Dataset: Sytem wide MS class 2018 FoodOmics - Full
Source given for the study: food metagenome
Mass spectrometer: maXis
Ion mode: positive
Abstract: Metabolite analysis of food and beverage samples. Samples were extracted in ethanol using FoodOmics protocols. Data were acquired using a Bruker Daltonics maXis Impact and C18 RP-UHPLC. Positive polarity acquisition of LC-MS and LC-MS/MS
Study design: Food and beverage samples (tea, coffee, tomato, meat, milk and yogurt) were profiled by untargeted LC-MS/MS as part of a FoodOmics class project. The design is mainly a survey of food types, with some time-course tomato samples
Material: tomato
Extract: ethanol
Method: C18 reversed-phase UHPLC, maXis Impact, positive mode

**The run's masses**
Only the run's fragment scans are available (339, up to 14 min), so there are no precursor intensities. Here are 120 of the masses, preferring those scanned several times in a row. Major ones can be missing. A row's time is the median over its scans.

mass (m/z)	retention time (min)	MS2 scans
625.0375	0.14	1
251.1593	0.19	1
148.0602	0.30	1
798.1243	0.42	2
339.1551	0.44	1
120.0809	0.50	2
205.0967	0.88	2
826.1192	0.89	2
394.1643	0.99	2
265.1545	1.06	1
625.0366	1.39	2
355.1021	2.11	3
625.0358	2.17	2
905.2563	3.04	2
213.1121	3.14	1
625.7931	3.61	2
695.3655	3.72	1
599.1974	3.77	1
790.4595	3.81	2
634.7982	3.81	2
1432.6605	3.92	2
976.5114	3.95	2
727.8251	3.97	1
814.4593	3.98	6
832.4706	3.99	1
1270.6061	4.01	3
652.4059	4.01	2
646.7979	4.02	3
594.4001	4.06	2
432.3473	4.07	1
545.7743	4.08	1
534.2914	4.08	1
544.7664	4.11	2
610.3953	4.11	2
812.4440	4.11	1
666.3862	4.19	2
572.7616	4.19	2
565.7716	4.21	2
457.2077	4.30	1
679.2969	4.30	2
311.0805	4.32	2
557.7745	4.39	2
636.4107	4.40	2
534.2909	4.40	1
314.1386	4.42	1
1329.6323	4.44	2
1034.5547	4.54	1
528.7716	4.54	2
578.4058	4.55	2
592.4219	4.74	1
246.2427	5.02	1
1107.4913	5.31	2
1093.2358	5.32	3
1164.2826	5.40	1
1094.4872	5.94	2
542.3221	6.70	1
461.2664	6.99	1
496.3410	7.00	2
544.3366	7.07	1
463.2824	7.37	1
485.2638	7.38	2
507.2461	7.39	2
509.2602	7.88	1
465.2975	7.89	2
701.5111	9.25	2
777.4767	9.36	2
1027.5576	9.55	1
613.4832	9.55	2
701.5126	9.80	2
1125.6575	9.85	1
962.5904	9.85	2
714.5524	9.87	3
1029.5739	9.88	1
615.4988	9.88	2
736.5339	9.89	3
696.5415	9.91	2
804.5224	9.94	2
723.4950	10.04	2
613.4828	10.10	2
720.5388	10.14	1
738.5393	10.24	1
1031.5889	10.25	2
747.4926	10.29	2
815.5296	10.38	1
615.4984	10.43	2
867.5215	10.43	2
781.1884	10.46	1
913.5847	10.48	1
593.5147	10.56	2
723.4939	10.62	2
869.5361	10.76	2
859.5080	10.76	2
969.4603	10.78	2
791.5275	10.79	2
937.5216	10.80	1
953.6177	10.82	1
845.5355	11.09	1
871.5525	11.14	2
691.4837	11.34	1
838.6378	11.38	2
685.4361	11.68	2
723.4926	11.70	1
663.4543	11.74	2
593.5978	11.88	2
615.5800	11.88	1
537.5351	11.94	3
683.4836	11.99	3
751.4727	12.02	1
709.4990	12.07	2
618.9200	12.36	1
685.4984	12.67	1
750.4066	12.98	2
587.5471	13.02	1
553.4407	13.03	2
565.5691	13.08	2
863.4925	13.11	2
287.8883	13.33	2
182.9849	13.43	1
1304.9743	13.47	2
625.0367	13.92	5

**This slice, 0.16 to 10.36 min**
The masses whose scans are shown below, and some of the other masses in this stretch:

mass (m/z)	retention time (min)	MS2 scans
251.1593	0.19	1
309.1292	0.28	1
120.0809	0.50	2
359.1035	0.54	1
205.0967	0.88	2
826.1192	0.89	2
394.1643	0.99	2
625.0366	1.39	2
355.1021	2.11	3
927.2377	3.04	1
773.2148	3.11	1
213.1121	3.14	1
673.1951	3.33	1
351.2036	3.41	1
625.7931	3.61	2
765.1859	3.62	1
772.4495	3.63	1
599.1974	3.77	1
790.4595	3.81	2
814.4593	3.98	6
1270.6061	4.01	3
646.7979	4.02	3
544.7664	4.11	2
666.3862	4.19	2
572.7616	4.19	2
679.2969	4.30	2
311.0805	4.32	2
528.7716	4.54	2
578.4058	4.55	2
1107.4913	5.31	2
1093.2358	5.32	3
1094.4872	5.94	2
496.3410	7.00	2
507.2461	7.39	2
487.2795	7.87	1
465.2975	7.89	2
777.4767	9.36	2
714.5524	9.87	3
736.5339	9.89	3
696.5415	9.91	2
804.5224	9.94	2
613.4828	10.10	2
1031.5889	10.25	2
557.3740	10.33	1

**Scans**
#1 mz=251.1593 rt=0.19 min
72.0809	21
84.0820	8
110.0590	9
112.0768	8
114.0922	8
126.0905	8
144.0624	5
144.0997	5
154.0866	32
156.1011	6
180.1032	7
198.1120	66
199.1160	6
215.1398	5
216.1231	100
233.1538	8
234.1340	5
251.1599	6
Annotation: Assigned product ions: 216.1231 C10H18NO4+, 198.1120 C10H16NO3+, 154.0866 C8H12NO2+. Ion C10H23N2O5+, likely [M+H]+ of C10H22N2O5; structure open. Class: Organooxygen compounds.
Candidates for C10H22N2O5 [M+H]+, with the chance of each:
NCCCCNCC(=O)C(O)C(O)C(O)CO (in silico), p=10%
NCCCCNCC1(O)OCC(O)C(O)C1O (in silico), p=6%
NCCCCNC(C=O)C(O)C(O)C(O)CO (in silico), p=4%
other, p=80%

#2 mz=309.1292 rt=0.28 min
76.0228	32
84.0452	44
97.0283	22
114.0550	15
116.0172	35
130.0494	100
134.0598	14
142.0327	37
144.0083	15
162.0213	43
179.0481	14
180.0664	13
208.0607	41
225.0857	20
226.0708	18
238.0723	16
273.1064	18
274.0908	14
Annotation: Fragment formulas: 208.0607 C10H10NO4+, 130.0494 C5H8NO3+, 84.0452 C4H6NO+. Ion C11H21N2O8+, likely [M+H]+ of C11H20N2O8; structure open. Class: Carboxylic acids and derivatives.
Candidates for C11H20N2O8 [M+H]+, with the chance of each:
NC(=O)CCC(NCC(=O)C(O)C(O)C(O)CO)C(=O)O, p=46%
NC(=O)CCC(NC(C=O)C(O)C(O)C(O)CO)C(=O)O (in silico), p=4%
other, p=50%

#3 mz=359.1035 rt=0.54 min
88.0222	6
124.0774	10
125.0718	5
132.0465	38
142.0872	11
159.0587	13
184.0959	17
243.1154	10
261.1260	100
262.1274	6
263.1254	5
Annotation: Precursor loses H3PO4 to 261.1260. Fragment formulas: 261.1260 C11H21N2O3S+, 184.0959 C9H14NO3+. [M+H]+ of C11H23N2O7PS, probably Phosphopantetheine, CC(C)(COP(=O)(O)O)C(O)C(=O)NCCC(=O)NCCS. Class: Organic phosphoric acids and derivatives.
Candidates for C11H23N2O7PS [M+H]+, with the chance of each:
Phosphopantetheine, CC(C)(COP(=O)(O)O)C(O)C(=O)NCCC(=O)NCCS, p=81%
other, p=19%

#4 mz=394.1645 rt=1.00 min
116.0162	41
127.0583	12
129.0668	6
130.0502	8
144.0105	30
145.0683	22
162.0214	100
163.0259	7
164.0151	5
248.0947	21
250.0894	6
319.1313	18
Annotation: Precursor loses C2H5NO2 to 319.1313. Peaks explained: 162.0214 C5H8NO3S+, 145.0683 C7H13OS+, 144.0105 C5H6NO2S+, 116.0162 C4H6NOS+. Ion C15H28N3O7S+, likely [M+H]+ of C15H27N3O7S; structure open. Class: Carboxylic acids and derivatives.
Candidates for C15H27N3O7S [M+H]+, with the chance of each:
NC(CCC(=O)NC(CSCCCCCO)C(=O)NCC(=O)O)C(=O)O, p=9%
CC(C)(CCO)SCC(NC(=O)CCC(N)C(=O)O)C(=O)NCC(=O)O, p=9%
CCCC(O)CSCC(NC(=O)CCC(N)C(=O)O)C(=O)NCC(=O)O, p=5%
other, p=77%

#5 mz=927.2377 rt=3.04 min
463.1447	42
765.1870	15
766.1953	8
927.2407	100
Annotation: Precursor loses C6H10O5 to 765.1870. Ion C38H48NaO25+, likely [M+Na]+ of C38H48O25; structure open. Class: Flavonoids.

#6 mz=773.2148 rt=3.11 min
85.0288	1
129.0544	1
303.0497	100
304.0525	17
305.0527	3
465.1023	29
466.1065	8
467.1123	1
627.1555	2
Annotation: Assigned product ions: 465.1023 C21H21O12+, 303.0497 C15H11O7+. Tentatively CC1OC(OCC2OC(Oc3cc(O)c4c(=O)c(OC5OC(CO)C(O)C(O)C5O)c(-c5ccc(O)c(O)c5)oc4c3)C(O)C(O)C2O)C(O)C(O)C1O or a related isomer (C33H40O21, [M+H]+). Class: Flavonoids.

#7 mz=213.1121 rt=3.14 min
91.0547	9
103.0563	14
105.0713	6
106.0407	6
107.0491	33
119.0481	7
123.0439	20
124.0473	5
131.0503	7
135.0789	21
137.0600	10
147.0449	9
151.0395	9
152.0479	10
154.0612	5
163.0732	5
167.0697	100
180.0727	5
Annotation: Fragments: 167.0697 C9H11O3+, 107.0491 C7H7O+. Ion C11H17O4+, likely [M+H]+ of C11H16O4; structure open. Class: Phenols.

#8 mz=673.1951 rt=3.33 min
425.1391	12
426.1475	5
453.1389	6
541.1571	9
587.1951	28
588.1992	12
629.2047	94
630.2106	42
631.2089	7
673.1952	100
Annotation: Precursor loses CO2 to 629.2047, C3H2O3 to 587.1951.

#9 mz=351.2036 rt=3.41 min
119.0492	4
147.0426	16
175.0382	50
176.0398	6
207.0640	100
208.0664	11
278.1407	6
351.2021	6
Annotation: Assigned product ions: 207.0640 C11H11O4+, 175.0382 C10H7O3+, 119.0492 C8H7O+. Ion C17H27N4O4+, likely [M+H]+ of C17H26N4O4; structure open.
Candidates for C17H26N4O4 [M+H]+, with the chance of each:
CNC(=N)NCCCCNC(=O)C=Cc1cc(OC)c(O)c(OC)c1 (in silico), p=11%
other, p=89%

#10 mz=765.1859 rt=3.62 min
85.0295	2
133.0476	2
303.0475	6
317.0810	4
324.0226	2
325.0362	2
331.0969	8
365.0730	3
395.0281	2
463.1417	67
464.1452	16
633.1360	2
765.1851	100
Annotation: Peaks explained: 331.0969 C21H15O4+, 317.0810 C20H13O4+, 303.0475 C13H12NaO7+. quercetin 3-(2G-xylosylrutinoside), CC1OC(OCC2OC(Oc3c(-c4ccc(O)c(O)c4)oc4cc(O)cc(O)c4c3=O)C(OC3OCC(O)C(O)C3O)C(O)C2O)C(O)C(O)C1O or a close isomer (C32H38O20, [M+Na]+). Class: Flavonoids.
Candidates for C32H38O20 [M+Na]+, with the chance of each:
quercetin 3-(2G-xylosylrutinoside), CC1OC(OCC2OC(Oc3c(-c4ccc(O)c(O)c4)oc4cc(O)cc(O)c4c3=O)C(OC3OCC(O)C(O)C3O)C(O)C2O)C(O)C(O)C1O, p=8%
CC1OC(OCC2OC(Oc3c(-c4ccc(O)c(O)c4)oc4cc(O)cc(O)c4c3=O)C(OC3OCC(O)(CO)C3O)C(O)C2O)C(O)C(O)C1O, p=7%
Helicianeoide B, CC1OC(Oc2c(-c3ccc(O)c(O)c3)oc3cc(O)cc(O)c3c2=O)C(OC2OC(COC3OCC(O)C(O)C3O)C(O)C(O)C2O)C(O)C1O, p=4%
CC1OC(OCC2OC(Oc3c(-c4ccc(O)c(O)c4)oc4cc(O)cc(O)c4c3=O)C(O)C(OC3OCC(O)C(O)C3O)C2O)C(O)C(O)C1O, p=3%
other, p=78%

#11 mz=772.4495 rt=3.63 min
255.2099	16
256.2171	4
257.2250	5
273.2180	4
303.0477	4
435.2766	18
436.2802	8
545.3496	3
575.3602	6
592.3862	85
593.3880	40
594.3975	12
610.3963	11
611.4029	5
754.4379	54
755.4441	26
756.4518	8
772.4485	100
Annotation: Precursor loses H2O to 754.4379, C6H10O5 to 610.3963, C6H12O6 to 592.3862. Peaks explained: 754.4379 C39H64NO13+, 592.3862 C33H54NO8+, 255.2099 C19H27+. Ion C39H66NO14+, likely [M+H]+ of C39H65NO14; structure open. Class: Steroids and steroid derivatives.

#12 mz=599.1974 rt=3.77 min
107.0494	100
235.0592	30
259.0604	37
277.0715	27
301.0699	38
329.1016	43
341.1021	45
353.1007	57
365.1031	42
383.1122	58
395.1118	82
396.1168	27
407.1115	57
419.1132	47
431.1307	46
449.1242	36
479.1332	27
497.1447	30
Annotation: Peaks explained: 419.1132 C24H19O7+, 341.1021 C19H17O6+, 329.1016 C18H17O6+, 301.0699 C16H13O6+, 259.0604 C14H11O5+, 107.0494 C7H7O+. [M+H]+ of C27H34O15, probably Phloretin + C-Hex, C-Hex, O=C(CCc1ccc(O)cc1)c1c(O)c(C2OC(CO)C(O)C(O)C2O)c(O)c(C2OC(CO)C(O)C(O)C2O)c1O. Class: Linear 1,3-diarylpropanoids.
Candidates for C27H34O15 [M+H]+, with the chance of each:
Phloretin + C-Hex, C-Hex, O=C(CCc1ccc(O)cc1)c1c(O)c(C2OC(CO)C(O)C(O)C2O)c(O)c(C2OC(CO)C(O)C(O)C2O)c1O, p=76%
O=C(CCc1cc(C2OC(CO)C(O)C(O)C2O)c(O)c(C2OC(CO)C(O)C(O)C2O)c1)c1c(O)cc(O)cc1O, p=4%
other, p=20%

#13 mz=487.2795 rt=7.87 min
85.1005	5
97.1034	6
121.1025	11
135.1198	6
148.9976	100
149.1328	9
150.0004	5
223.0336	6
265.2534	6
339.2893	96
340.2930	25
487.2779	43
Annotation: Assigned ions: 339.2893 C21H39O3+, 265.2534 C18H33O+, 223.0336 C5H13NaO6P+, 149.1328 C11H17+, 148.9976 C2H7NaO4P+, 85.1005 C6H13+. Ion C23H45NaO7P+, likely [M+Na]+ of C23H45O7P; structure open. Class: Glycerophospholipids.
Candidates for C23H45O7P [M+Na]+, with the chance of each:
CCCCCCCCC=CCCCCCCCC(=O)OCC(O)COP(=O)(O)OCC, p=45%
CCCCCCCCC=CCCCCCCCC(=O)OCC(O)COP(=O)(OC)OC, p=25%
other, p=30%

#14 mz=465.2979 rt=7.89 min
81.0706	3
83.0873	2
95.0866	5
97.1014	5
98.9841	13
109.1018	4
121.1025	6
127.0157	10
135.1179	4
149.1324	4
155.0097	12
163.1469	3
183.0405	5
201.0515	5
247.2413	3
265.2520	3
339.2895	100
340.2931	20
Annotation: Comes out with scan 13, and the two masses fit one molecule, C23H45O7P, as [M+Na]+ there and [M+H]+ here. That would make the ion C23H46O7P+.
Candidates for C23H45O7P [M+H]+, with the chance of each:
CCCCCCCCC=CCCCCCCCC(=O)OCC(O)COP(=O)(O)OCC, p=48%
CCCCCCCCC=CCCCCCCCC(=O)OCC(O)COP(=O)(OC)OC, p=19%
other, p=33%

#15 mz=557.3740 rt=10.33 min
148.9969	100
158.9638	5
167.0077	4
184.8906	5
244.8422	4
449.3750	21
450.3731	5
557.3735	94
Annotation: Level 4: C29H51FN6O | [M+K]+.

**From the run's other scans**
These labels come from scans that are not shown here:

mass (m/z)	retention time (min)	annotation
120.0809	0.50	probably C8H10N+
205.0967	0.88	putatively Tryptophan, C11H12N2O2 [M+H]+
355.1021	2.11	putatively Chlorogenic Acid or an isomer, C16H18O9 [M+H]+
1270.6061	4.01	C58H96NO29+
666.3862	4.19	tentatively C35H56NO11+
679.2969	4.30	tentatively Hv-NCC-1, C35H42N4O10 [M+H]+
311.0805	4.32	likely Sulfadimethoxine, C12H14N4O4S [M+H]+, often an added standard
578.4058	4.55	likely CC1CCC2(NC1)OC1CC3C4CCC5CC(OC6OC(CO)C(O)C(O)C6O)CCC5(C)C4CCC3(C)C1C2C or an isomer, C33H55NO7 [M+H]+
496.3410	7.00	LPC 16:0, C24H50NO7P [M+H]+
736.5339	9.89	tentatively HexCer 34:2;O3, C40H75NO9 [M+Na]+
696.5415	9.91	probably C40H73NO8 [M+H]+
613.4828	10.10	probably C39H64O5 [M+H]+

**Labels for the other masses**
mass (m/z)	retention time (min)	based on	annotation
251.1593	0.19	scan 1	probably C10H22N2O5 [M+H]+
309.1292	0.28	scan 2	probably C11H20N2O8 [M+H]+
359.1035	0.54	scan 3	likely Phosphopantetheine, C11H23N2O7PS [M+H]+
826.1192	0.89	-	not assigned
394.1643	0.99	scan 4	probably C15H27N3O7S [M+H]+
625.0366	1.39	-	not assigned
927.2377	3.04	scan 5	probably C38H48O25 [M+Na]+
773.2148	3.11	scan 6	tentatively CC1OC(OCC2OC(Oc3cc(O)c4c(=O)c(OC5OC(CO)C(O)C(O)C5O)c(-c5ccc(O)c(O)c5)oc4c3)C(O)C(O)C2O)C(O)C(O)C1O or an isomer, C33H40O21 [M+H]+
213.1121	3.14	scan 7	probably C11H16O4 [M+H]+
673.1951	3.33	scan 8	not assigned
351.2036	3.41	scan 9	probably C17H26N4O4 [M+H]+
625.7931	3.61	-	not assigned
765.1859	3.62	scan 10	quercetin 3-(2G-xylosylrutinoside) or an isomer, C32H38O20 [M+Na]+
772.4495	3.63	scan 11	probably C39H65NO14 [M+H]+
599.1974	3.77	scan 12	likely Phloretin + C-Hex, C-Hex, C27H34O15 [M+H]+
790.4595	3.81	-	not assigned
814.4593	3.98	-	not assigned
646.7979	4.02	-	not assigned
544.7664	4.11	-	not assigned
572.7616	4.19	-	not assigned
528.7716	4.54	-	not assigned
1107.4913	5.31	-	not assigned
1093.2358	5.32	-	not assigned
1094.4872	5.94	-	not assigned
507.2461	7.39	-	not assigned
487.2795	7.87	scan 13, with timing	probably [M+Na]+ of the molecule that gives 465.2975 (C23H45O7P)
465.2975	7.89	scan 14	probably C23H45O7P [M+H]+
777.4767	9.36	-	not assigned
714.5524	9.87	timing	probably [M+H]+ of the molecule that gives 736.5339 (tentatively HexCer 34:2;O3)
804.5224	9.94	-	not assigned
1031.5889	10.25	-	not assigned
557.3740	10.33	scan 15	probably C29H51FN6O [M+K]+

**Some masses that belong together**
- At 7.89 min, 2 masses probably come from one molecule, C23H45O7P: 465.2975 [M+H]+ and 487.2795 [M+Na]+.
- At 9.89 min, 2 masses probably come from one molecule, tentatively HexCer 34:2;O3 (C40H75NO9): 736.5339 [M+Na]+ and 714.5524 [M+H]+.